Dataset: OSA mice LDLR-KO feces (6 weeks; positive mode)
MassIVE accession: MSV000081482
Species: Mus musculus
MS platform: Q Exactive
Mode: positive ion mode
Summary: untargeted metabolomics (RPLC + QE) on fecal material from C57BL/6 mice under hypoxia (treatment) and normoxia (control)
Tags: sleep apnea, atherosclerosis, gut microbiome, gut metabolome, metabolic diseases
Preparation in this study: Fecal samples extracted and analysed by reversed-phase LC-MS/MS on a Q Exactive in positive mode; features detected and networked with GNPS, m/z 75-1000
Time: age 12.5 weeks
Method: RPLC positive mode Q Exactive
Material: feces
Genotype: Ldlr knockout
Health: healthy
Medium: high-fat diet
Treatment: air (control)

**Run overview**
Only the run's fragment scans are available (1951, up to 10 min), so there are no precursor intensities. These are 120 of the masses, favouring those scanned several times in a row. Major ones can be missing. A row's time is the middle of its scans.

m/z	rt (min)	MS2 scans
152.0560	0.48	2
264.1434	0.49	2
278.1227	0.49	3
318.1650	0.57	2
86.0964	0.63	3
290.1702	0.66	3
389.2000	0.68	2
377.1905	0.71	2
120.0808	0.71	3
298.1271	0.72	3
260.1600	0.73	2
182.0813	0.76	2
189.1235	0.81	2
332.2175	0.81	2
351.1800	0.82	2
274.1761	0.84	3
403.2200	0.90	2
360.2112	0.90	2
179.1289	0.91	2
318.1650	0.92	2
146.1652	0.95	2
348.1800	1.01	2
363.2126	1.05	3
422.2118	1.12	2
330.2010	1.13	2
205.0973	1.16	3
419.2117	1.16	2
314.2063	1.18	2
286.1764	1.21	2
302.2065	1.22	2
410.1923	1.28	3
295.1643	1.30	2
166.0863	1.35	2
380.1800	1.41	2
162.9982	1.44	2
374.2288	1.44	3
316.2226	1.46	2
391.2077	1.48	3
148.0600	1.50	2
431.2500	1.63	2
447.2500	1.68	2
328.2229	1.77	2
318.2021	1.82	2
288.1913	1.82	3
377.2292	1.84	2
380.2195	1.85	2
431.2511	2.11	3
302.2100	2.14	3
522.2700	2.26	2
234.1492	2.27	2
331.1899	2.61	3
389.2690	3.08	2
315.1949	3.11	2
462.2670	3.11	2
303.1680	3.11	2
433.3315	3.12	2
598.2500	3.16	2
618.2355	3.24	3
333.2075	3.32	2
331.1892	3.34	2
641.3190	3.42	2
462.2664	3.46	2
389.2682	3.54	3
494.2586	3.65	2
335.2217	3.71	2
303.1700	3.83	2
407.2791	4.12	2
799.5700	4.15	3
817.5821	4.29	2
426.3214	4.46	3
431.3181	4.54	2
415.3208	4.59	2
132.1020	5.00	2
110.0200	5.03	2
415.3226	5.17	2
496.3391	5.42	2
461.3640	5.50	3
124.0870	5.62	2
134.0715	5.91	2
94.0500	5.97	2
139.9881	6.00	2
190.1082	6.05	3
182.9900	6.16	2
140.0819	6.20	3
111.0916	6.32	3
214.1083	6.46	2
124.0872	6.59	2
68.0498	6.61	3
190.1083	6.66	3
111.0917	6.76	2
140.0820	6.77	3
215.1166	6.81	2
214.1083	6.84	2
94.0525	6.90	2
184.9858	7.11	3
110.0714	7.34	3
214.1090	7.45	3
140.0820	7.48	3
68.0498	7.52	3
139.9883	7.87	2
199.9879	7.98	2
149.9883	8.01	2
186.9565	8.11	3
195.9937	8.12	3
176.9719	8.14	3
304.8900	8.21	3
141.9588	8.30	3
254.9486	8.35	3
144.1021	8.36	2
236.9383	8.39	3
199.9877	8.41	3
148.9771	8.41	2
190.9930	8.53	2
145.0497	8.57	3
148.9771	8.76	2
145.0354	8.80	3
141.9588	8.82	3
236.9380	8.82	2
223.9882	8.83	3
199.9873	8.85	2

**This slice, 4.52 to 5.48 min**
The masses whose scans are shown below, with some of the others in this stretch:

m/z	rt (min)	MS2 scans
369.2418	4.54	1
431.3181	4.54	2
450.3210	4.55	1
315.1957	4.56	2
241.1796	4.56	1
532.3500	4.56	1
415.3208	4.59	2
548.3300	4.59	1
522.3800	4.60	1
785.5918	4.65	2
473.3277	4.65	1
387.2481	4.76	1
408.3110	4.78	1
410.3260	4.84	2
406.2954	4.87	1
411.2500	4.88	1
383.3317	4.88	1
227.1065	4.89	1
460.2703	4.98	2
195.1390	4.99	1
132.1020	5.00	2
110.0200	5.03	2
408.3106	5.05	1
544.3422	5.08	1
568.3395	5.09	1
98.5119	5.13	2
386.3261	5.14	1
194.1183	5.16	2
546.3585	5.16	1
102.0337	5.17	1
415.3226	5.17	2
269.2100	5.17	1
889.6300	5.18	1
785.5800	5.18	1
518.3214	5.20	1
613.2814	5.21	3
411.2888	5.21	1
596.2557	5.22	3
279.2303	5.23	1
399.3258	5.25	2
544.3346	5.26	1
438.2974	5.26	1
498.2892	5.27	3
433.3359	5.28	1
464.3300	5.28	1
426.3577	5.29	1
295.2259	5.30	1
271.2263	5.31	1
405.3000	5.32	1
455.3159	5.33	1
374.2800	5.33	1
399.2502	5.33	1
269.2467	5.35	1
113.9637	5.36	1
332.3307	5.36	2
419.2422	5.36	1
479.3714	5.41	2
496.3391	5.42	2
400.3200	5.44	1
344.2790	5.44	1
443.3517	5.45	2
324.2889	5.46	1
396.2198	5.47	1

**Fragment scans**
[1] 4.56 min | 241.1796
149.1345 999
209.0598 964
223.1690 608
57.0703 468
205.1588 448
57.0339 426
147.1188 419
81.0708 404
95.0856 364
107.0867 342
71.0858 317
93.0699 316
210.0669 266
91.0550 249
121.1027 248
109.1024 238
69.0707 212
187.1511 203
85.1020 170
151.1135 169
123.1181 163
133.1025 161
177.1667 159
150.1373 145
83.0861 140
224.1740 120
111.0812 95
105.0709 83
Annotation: Ion C14H25O3+, likely [M+H]+ of C14H24O3; structure open.

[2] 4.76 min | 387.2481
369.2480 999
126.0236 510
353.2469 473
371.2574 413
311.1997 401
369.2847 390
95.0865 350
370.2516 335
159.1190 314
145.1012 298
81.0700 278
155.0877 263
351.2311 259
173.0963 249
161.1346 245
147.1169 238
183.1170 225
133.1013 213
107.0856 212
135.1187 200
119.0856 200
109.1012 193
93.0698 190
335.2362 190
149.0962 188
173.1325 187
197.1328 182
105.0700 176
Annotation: Small ions: 173.1325 C13H17+, 147.1169 C11H15+, 145.1012 C11H13+, 133.1013 C10H13+, 119.0856 C9H11+, 109.1012 C8H13+, 107.0856 C8H11+, 105.0700 C8H9+, 95.0865 C7H11+, 93.0698 C7H9+, 81.0700 C6H9+. Formula: undetermined. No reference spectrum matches.

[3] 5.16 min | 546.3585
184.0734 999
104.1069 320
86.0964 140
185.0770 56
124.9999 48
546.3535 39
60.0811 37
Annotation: Probably LPC 20:3, C28H52NO7P, as [M+H]+.
Annotated peaks:
86.0964: C5H12N+
104.1069: C5H14NO+
124.9999: C2H6O4P+
184.0734: C5H15NO4P+
546.3535: C28H53NO7P+ (precursor)

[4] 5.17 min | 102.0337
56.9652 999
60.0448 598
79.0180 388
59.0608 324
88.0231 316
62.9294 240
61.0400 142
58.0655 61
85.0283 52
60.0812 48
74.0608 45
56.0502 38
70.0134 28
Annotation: Formula: undetermined. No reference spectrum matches.

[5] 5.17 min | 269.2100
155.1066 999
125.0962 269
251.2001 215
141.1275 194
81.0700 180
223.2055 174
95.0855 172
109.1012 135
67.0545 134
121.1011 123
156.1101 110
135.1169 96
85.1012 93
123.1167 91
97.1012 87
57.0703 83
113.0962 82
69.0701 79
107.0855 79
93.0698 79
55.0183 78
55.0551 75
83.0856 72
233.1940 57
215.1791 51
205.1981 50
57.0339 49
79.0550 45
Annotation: A weak lead: FA 16:2;O, C16H28O3, [M+H]+.
Annotated peaks:
55.0183: C3H3O+
55.0551: C4H7+
57.0339: C3H5O+
57.0703: C4H9+
67.0545: C5H7+
69.0701: C5H9+
79.0550: C6H7+
81.0700: C6H9+
83.0856: C6H11+
85.1012: C6H13+
93.0698: C7H9+
95.0855: C7H11+
97.1012: C7H13+
107.0855: C8H11+
109.1012: C8H13+
113.0962: C7H13O+
121.1011: C9H13+
123.1167: C9H15+
125.0962: C8H13O+
135.1169: C10H15+
141.1275: C9H17O+
155.1066: C9H15O2+
215.1791: C16H23+ (loss of 3 H2O)
223.2055: C15H27O+ (loss of CH2O2)
251.2001: C16H27O2+ (loss of H2O)

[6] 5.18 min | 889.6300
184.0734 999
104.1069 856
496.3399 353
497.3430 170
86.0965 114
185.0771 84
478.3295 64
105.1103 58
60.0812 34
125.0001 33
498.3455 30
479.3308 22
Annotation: Ion formula probably C48H91NO11P+. What was isolated is the M+1 isotope of that ion.

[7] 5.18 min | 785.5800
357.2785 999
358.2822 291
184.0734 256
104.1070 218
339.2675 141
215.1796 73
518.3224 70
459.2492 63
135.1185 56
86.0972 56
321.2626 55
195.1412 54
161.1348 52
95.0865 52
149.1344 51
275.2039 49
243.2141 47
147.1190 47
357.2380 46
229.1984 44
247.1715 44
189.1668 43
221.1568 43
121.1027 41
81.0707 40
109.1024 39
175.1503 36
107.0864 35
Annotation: Small ions: 104.1070 C5H14NO+, 95.0865 C7H11+, 86.0972 C5H12N+. Commonly read as 104.1070 (choline), though other structures fit. Formula: undetermined. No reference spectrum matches.

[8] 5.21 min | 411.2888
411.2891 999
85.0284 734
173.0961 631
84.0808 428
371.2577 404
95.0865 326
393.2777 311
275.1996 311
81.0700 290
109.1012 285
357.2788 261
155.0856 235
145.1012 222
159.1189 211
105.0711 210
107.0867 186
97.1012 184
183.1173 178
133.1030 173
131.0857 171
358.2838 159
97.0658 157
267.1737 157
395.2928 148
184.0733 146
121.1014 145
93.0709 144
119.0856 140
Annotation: Precursor loses H2O to 393.2777. Small ions: 155.0856 C12H11+, 145.1012 C11H13+, 131.0857 C10H11+, 121.1014 C9H13+, 119.0856 C9H11+, 109.1012 C8H13+, 97.1012 C7H13+, 97.0658 C6H9O+, 95.0865 C7H11+, 93.0709 C7H9+, 85.0284 C4H5O2+, 84.0808 C5H10N+, 81.0700 C6H9+. Commonly read as 84.0808 (lysine or pipecolate immonium), though other structures fit. Formula: undetermined. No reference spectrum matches.

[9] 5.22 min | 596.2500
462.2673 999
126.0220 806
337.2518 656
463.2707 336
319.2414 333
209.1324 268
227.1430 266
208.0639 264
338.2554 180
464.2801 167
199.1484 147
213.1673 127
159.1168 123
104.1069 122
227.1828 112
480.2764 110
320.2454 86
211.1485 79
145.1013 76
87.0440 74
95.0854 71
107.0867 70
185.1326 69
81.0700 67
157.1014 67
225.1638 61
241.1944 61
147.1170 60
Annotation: [M+H]+ of C26H45NO10S2; a weak lead is 3-Sulfocholyltaurine, CC(CCC(=O)NCCS(=O)(=O)O)C1CCC2C3C(O)CC4CC(OS(=O)(=O)O)CCC4(C)C3CC(O)C12C or something close to it. Class: Steroids and steroid derivatives.
Annotated peaks:
81.0700: C6H9+
87.0440: C4H7O2+
95.0854: C7H11+
104.1069: C5H14NO+
126.0220: C2H8NO3S+
145.1013: C11H13+
147.1170: C11H15+
157.1014: C12H13+
159.1168: C12H15+
185.1326: C14H17+
199.1484: C15H19+
208.0639: C7H14NO4S+
209.1324: C16H17+
211.1485: C16H19+
213.1673: C13H25S+
225.1638: C17H21+
227.1430: C16H19O+
227.1828: C14H27S+
241.1944: C18H25+
319.2414: C24H31+
337.2518: C24H33O+
462.2673: C22H40NO9+
Ranked candidates for C26H45NO10S2 [M+H]+:
3-Sulfocholyltaurine, CC(CCC(=O)NCCS(=O)(=O)O)C1CCC2C3C(O)CC4CC(OS(=O)(=O)O)CCC4(C)C3CC(O)C12C (17%)
CC(CCC(=O)NCCS(=O)(=O)O)C1CCC2C3C(OS(=O)(=O)O)CC4CC(O)CCC4(C)C3CC(O)C12C (9%)
CC(CCC(=O)NCCS(=O)(=O)O)C1CCC2C3C(OS(=O)(=O)O)C(O)C4CC(O)CCC4(C)C3CCC12C (5%)
none of these (69%)

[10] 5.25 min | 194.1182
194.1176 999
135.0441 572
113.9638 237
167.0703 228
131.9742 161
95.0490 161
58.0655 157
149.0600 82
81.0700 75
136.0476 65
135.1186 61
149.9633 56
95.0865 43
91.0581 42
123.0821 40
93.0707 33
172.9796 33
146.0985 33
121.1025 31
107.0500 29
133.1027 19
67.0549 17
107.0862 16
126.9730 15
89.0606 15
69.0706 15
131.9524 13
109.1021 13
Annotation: Ion C11H16NO2+, likely [M+H]+ of C11H15NO2; structure open.
Annotated peaks:
58.0655: C3H8N+
81.0700: C6H9+
93.0707: C7H9+
95.0490: C6H7O+ (loss of C5H9NO)
95.0865: C7H11+ (loss of C4H5NO2)
107.0500: C7H7O+ (loss of C4H9NO)
135.0441: C8H7O2+ (loss of C3H9N)
149.0600: C9H9O2+ (loss of C2H7N)
194.1176: C11H16NO2+ (precursor)

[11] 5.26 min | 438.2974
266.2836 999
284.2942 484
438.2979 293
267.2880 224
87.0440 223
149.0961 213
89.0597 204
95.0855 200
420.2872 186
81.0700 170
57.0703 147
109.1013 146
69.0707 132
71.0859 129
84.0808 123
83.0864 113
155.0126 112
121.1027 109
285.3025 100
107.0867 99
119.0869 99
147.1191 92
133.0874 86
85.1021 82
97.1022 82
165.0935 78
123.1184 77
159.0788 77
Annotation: Probably LPE O-16:1, C21H44NO6P, as [M+H]+.
Annotated peaks:
57.0703: C4H9+
69.0707: C5H9+
71.0859: C5H11+
81.0700: C6H9+
83.0864: C6H11+
84.0808: C5H10N+
85.1021: C6H13+
87.0440: C4H7O2+
95.0855: C7H11+
97.1022: C7H13+
109.1013: C8H13+
149.0961: C10H13O+
266.2836: C18H36N+
284.2942: C18H38NO+
420.2872: C21H43NO5P+ (loss of H2O)
438.2979: C21H45NO6P+ (precursor)

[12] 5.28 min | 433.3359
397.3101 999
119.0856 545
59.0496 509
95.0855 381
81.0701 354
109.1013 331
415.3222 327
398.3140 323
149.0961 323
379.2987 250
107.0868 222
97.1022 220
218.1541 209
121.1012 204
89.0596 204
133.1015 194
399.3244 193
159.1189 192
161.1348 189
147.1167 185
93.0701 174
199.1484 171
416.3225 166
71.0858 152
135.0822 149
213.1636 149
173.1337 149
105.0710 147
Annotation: Small ions: 147.1167 C11H15+, 133.1015 C10H13+, 121.1012 C9H13+, 119.0856 C9H11+, 109.1013 C8H13+, 97.1022 C7H13+, 95.0855 C7H11+, 93.0701 C7H9+, 89.0596 C4H9O2+, 81.0701 C6H9+, 71.0858 C5H11+, 59.0496 C3H7O+. Commonly read as 89.0596 (polyethylene glycol unit), though other structures fit. Formula: undetermined. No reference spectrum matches.

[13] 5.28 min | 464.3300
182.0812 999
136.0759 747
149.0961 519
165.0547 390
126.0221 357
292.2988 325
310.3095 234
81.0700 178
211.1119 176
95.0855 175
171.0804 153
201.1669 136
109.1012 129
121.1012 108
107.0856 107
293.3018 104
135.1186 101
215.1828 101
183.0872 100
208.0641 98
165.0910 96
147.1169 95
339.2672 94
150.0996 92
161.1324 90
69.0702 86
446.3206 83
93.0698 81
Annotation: Small ions: 161.1324 C12H17+, 147.1169 C11H15+, 121.1012 C9H13+, 109.1012 C8H13+, 107.0856 C8H11+, 95.0855 C7H11+, 93.0698 C7H9+, 81.0700 C6H9+, 69.0702 C5H9+. Formula: undetermined. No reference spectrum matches.

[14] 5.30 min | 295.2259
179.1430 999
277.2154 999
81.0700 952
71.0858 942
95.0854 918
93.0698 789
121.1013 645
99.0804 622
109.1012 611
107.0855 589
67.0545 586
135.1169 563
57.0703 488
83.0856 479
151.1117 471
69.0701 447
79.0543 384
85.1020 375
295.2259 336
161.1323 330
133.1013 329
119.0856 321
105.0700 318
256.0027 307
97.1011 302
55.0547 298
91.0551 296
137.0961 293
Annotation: Ion C18H31O3+, likely [M+H]+ of C18H30O3; structure open. Class: Fatty Acyls.
Annotated peaks:
55.0547: C4H7+
57.0703: C4H9+
67.0545: C5H7+
69.0701: C5H9+
71.0858: C5H11+
79.0543: C6H7+
81.0700: C6H9+
83.0856: C6H11+
85.1020: C6H13+
91.0551: C7H7+
93.0698: C7H9+
95.0854: C7H11+
97.1011: C7H13+
99.0804: C6H11O+
105.0700: C8H9+
107.0855: C8H11+
109.1012: C8H13+
119.0856: C9H11+
121.1013: C9H13+
133.1013: C10H13+
135.1169: C10H15+
137.0961: C9H13O+
151.1117: C10H15O+
161.1323: C12H17+
179.1430: C12H19O+
277.2154: C18H29O2+ (loss of H2O)
295.2259: C18H31O3+ (precursor)

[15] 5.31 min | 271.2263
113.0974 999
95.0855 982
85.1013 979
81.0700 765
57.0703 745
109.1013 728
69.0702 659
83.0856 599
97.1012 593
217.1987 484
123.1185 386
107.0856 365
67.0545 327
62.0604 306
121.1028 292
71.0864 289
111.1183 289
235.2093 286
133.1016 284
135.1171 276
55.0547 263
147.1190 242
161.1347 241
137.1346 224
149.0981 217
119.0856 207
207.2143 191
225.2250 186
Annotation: Small ions: 109.1013 C8H13+, 97.1012 C7H13+, 95.0855 C7H11+, 85.1013 C6H13+, 83.0856 C6H11+, 81.0700 C6H9+, 71.0864 C5H11+, 69.0702 C5H9+, 67.0545 C5H7+, 62.0604 C2H8NO+, 57.0703 C4H9+, 55.0547 C4H7+. Formula: undetermined. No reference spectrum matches.

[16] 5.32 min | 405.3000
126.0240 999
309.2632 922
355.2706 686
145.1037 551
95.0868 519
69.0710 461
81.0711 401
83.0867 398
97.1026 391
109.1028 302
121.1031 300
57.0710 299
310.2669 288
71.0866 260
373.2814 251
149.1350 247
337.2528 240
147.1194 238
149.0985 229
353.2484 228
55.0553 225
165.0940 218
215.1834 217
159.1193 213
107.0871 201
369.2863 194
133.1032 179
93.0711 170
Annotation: Ion formula C25H41O4+; adduct and structure open. A better scan would help confirm this. Some main peaks are unassigned, so the spectrum may be mixed.

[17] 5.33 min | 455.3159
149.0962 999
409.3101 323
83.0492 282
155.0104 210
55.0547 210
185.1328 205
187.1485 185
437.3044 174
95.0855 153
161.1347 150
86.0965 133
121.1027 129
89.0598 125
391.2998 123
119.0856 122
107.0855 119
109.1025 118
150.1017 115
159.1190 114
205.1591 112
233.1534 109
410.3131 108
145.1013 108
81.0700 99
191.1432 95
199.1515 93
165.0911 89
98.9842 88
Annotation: Precursor loses H2O to 437.3044, CH2O2 to 409.3101, CH2O2 + H2O to 391.2998. Small ions: 145.1013 C11H13+, 119.0856 C9H11+, 107.0855 C8H11+, 95.0855 C7H11+, 89.0598 C4H9O2+, 86.0965 C5H12N+, 81.0700 C6H9+, 55.0547 C4H7+. Formula: undetermined. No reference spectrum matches.

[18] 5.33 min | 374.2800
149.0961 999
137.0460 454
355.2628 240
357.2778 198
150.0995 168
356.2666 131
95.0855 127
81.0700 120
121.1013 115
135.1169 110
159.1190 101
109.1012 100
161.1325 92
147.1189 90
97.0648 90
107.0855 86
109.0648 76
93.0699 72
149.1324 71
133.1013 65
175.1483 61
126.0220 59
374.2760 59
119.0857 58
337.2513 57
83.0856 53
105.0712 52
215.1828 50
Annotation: Small ions: 161.1325 C12H17+, 149.1324 C11H17+, 135.1169 C10H15+, 133.1013 C10H13+, 121.1013 C9H13+, 119.0857 C9H11+, 109.1012 C8H13+, 107.0855 C8H11+, 95.0855 C7H11+, 93.0699 C7H9+, 83.0856 C6H11+, 81.0700 C6H9+. Formula: undetermined. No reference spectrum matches.

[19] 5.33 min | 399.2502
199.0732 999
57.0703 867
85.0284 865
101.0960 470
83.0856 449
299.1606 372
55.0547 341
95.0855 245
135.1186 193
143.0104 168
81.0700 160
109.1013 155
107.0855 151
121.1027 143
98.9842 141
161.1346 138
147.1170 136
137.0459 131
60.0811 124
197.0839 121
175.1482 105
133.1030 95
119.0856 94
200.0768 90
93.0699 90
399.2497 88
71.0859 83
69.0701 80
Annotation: Likely Tri(butoxyethyl)phosphate, CCCCOCCOP(=O)(OCCOCCCC)OCCOCCCC (C18H39O7P, [M+H]+).
Annotated peaks:
55.0547: C4H7+
57.0703: C4H9+ from *CCCC
69.0701: C5H9+
71.0859: C5H11+
81.0700: C6H9+
83.0856: C6H11+
85.0284: C4H5O2+
93.0699: C7H9+
95.0855: C7H11+
98.9842: H4O4P+
101.0960: C6H13O+ from *CCOCCCC
107.0855: C8H11+
109.1013: C8H13+
119.0856: C9H11+
143.0104: C2H8O5P+
147.1170: C11H15+
175.1482: C13H19+
199.0732: C6H16O5P+
299.1606: C12H28O6P+ from *OP(=O)(OCCOCCCC)OCCOCCCC
399.2497: C18H40O7P+ (precursor)
Ranked candidates for C18H39O7P [M+H]+:
Tri(butoxyethyl)phosphate, CCCCOCCOP(=O)(OCCOCCCC)OCCOCCCC (85%)
none of these (15%)

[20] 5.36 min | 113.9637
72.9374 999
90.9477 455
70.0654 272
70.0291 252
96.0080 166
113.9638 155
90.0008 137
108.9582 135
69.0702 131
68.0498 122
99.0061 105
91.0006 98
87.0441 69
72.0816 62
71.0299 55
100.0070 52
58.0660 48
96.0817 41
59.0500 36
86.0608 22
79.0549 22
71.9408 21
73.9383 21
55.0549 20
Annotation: Reads as iron adduct ion (FeC2H4NO+).

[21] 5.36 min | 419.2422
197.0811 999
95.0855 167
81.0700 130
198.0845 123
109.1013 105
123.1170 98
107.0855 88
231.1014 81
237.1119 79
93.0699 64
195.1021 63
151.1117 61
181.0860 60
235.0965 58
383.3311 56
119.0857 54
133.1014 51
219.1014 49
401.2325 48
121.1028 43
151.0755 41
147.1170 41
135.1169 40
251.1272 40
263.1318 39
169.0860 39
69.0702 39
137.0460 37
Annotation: Ion C24H35O6+, likely [M+H]+ of C24H34O6; structure open. Class: Prenol lipids.
Annotated peaks:
81.0700: C6H9+
93.0699: C7H9+
95.0855: C7H11+
107.0855: C8H11+
109.1013: C8H13+
119.0857: C9H11+
123.1170: C9H15+
133.1014: C10H13+
135.1169: C10H15+
147.1170: C11H15+
151.0755: C9H11O2+
151.1117: C10H15O+
181.0860: C10H13O3+
195.1021: C11H15O3+
197.0811: C10H13O4+
219.1014: C13H15O3+
231.1014: C14H15O3+
235.0965: C13H15O4+
237.1119: C13H17O4+
401.2325: C24H33O5+ (loss of H2O)
Ranked candidates for C24H34O6 [M+H]+:
COC1=C(OC)C(=O)C(CC=C(C)CCC=C(C)CCCC(C)C(=O)O)=C(C)C1=O (in silico) (11%)
none of these (89%)

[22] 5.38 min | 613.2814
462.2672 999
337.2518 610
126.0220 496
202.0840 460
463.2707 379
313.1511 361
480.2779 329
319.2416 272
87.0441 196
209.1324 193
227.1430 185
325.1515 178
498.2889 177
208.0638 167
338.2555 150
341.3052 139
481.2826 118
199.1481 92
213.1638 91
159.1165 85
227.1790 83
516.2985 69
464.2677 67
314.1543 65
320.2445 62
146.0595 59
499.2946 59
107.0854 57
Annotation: [M+NH4]+ of C26H45NO10S2; a weak lead is 3-Sulfocholyltaurine, CC(CCC(=O)NCCS(=O)(=O)O)C1CCC2C3C(O)CC4CC(OS(=O)(=O)O)CCC4(C)C3CC(O)C12C or something close to it. Class: Steroids and steroid derivatives.
Annotated peaks:
87.0441: C4H7O2+
107.0854: C8H11+
126.0220: C2H8NO3S+
146.0595: C9H8NO+
159.1165: C12H15+
199.1481: C15H19+
208.0638: C7H14NO4S+
213.1638: C16H21+
227.1430: C16H19O+
227.1790: C17H23+
341.3052: C21H41O3+
462.2672: C22H40NO9+
464.2677: C22H42NO7S+
480.2779: C22H42NO10+
498.2889: C23H48NO6S2+
516.2985: C26H46NO7S+ (loss of H3NO3S)
Ranked candidates for C26H45NO10S2 [M+NH4]+:
3-Sulfocholyltaurine, CC(CCC(=O)NCCS(=O)(=O)O)C1CCC2C3C(O)CC4CC(OS(=O)(=O)O)CCC4(C)C3CC(O)C12C (16%)
CC(CCC(=O)NCCS(=O)(=O)O)C1CCC2C3C(OS(=O)(=O)O)CC4CC(O)CCC4(C)C3CC(O)C12C (4%)
none of these (80%)

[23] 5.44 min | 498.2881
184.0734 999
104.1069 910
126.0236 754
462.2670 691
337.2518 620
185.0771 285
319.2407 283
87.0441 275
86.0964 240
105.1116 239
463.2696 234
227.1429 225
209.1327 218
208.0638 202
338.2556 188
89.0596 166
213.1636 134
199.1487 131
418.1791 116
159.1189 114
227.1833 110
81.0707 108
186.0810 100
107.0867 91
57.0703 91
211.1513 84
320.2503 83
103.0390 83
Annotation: Precursor loses 2 H2O to 462.2670. Small ions: 104.1069 C5H14NO+, 103.0390 C4H7O3+, 89.0596 C4H9O2+, 87.0441 C4H7O2+, 86.0964 C5H12N+, 81.0707 C6H9+, 57.0703 C4H9+. Commonly read as 104.1069 (choline), 89.0596 (polyethylene glycol unit), though other structures fit. Formula: undetermined. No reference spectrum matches.

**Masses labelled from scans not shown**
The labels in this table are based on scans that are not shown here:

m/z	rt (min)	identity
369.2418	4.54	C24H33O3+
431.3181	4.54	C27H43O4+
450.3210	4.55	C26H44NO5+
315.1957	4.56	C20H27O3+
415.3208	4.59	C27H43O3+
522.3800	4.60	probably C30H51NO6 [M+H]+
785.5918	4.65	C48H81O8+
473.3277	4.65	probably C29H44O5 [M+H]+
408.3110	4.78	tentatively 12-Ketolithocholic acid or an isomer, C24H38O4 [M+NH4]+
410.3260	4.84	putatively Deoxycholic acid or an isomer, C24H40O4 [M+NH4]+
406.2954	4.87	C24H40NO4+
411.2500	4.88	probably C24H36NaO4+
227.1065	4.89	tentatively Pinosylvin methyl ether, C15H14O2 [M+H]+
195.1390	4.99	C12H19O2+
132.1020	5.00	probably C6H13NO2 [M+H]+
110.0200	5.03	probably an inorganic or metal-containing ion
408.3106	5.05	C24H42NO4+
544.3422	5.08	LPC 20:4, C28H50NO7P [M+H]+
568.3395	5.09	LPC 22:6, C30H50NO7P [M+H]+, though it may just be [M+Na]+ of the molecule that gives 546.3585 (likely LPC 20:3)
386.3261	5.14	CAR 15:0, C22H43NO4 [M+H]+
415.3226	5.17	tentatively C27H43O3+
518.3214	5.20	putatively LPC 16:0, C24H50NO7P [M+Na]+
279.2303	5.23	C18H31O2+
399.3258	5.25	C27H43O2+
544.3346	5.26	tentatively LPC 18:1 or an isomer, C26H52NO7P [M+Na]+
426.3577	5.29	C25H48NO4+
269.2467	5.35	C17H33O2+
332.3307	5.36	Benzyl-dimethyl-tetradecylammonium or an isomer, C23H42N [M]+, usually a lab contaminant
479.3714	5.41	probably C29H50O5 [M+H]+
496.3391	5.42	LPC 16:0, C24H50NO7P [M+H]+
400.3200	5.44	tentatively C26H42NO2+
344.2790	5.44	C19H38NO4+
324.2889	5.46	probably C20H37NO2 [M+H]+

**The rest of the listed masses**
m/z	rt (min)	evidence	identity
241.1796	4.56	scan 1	probably C14H24O3 [M+H]+
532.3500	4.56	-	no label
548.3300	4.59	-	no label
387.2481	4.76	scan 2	no label
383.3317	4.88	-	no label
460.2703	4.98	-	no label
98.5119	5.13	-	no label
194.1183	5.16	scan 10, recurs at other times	probably C11H15NO2 [M+H]+ (perhaps background, or a peak's tail)
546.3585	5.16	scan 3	likely LPC 20:3, C28H52NO7P [M+H]+
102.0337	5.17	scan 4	no label
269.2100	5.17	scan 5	tentatively FA 16:2;O, C16H28O3 [M+H]+
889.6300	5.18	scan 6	perhaps an isotope peak of C48H91NO11P+
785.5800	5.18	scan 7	no label
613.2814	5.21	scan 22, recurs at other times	tentatively 3-Sulfocholyltaurine or an isomer, C26H45NO10S2 [M+NH4]+ (perhaps background, or a peak's tail)
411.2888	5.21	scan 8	no label
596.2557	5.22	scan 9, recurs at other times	tentatively 3-Sulfocholyltaurine or an isomer, C26H45NO10S2 [M+H]+ (perhaps background, or a peak's tail)
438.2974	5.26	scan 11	likely LPE O-16:1, C21H44NO6P [M+H]+
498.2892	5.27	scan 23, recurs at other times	no label (perhaps background, or a peak's tail)
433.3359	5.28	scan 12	no label
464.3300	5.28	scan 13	no label
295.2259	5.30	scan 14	probably C18H30O3 [M+H]+
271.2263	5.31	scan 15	no label
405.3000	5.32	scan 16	probably C25H41O4+ (the spectrum may be mixed)
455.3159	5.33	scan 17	no label
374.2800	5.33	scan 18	no label
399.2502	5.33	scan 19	likely Tri(butoxyethyl)phosphate, C18H39O7P [M+H]+, usually a lab contaminant
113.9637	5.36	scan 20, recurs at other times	probably an iron adduct ion (perhaps background, or a peak's tail)
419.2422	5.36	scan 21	probably C24H34O6 [M+H]+
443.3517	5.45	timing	probably [M+H-2H2O]+ of the molecule that gives 479.3714 (C29H50O5)
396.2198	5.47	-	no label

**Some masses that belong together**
- At 5.41 min, 2 masses probably come from one molecule, C29H50O5: 479.3714 [M+H]+ and 443.3517 [M+H-2H2O]+.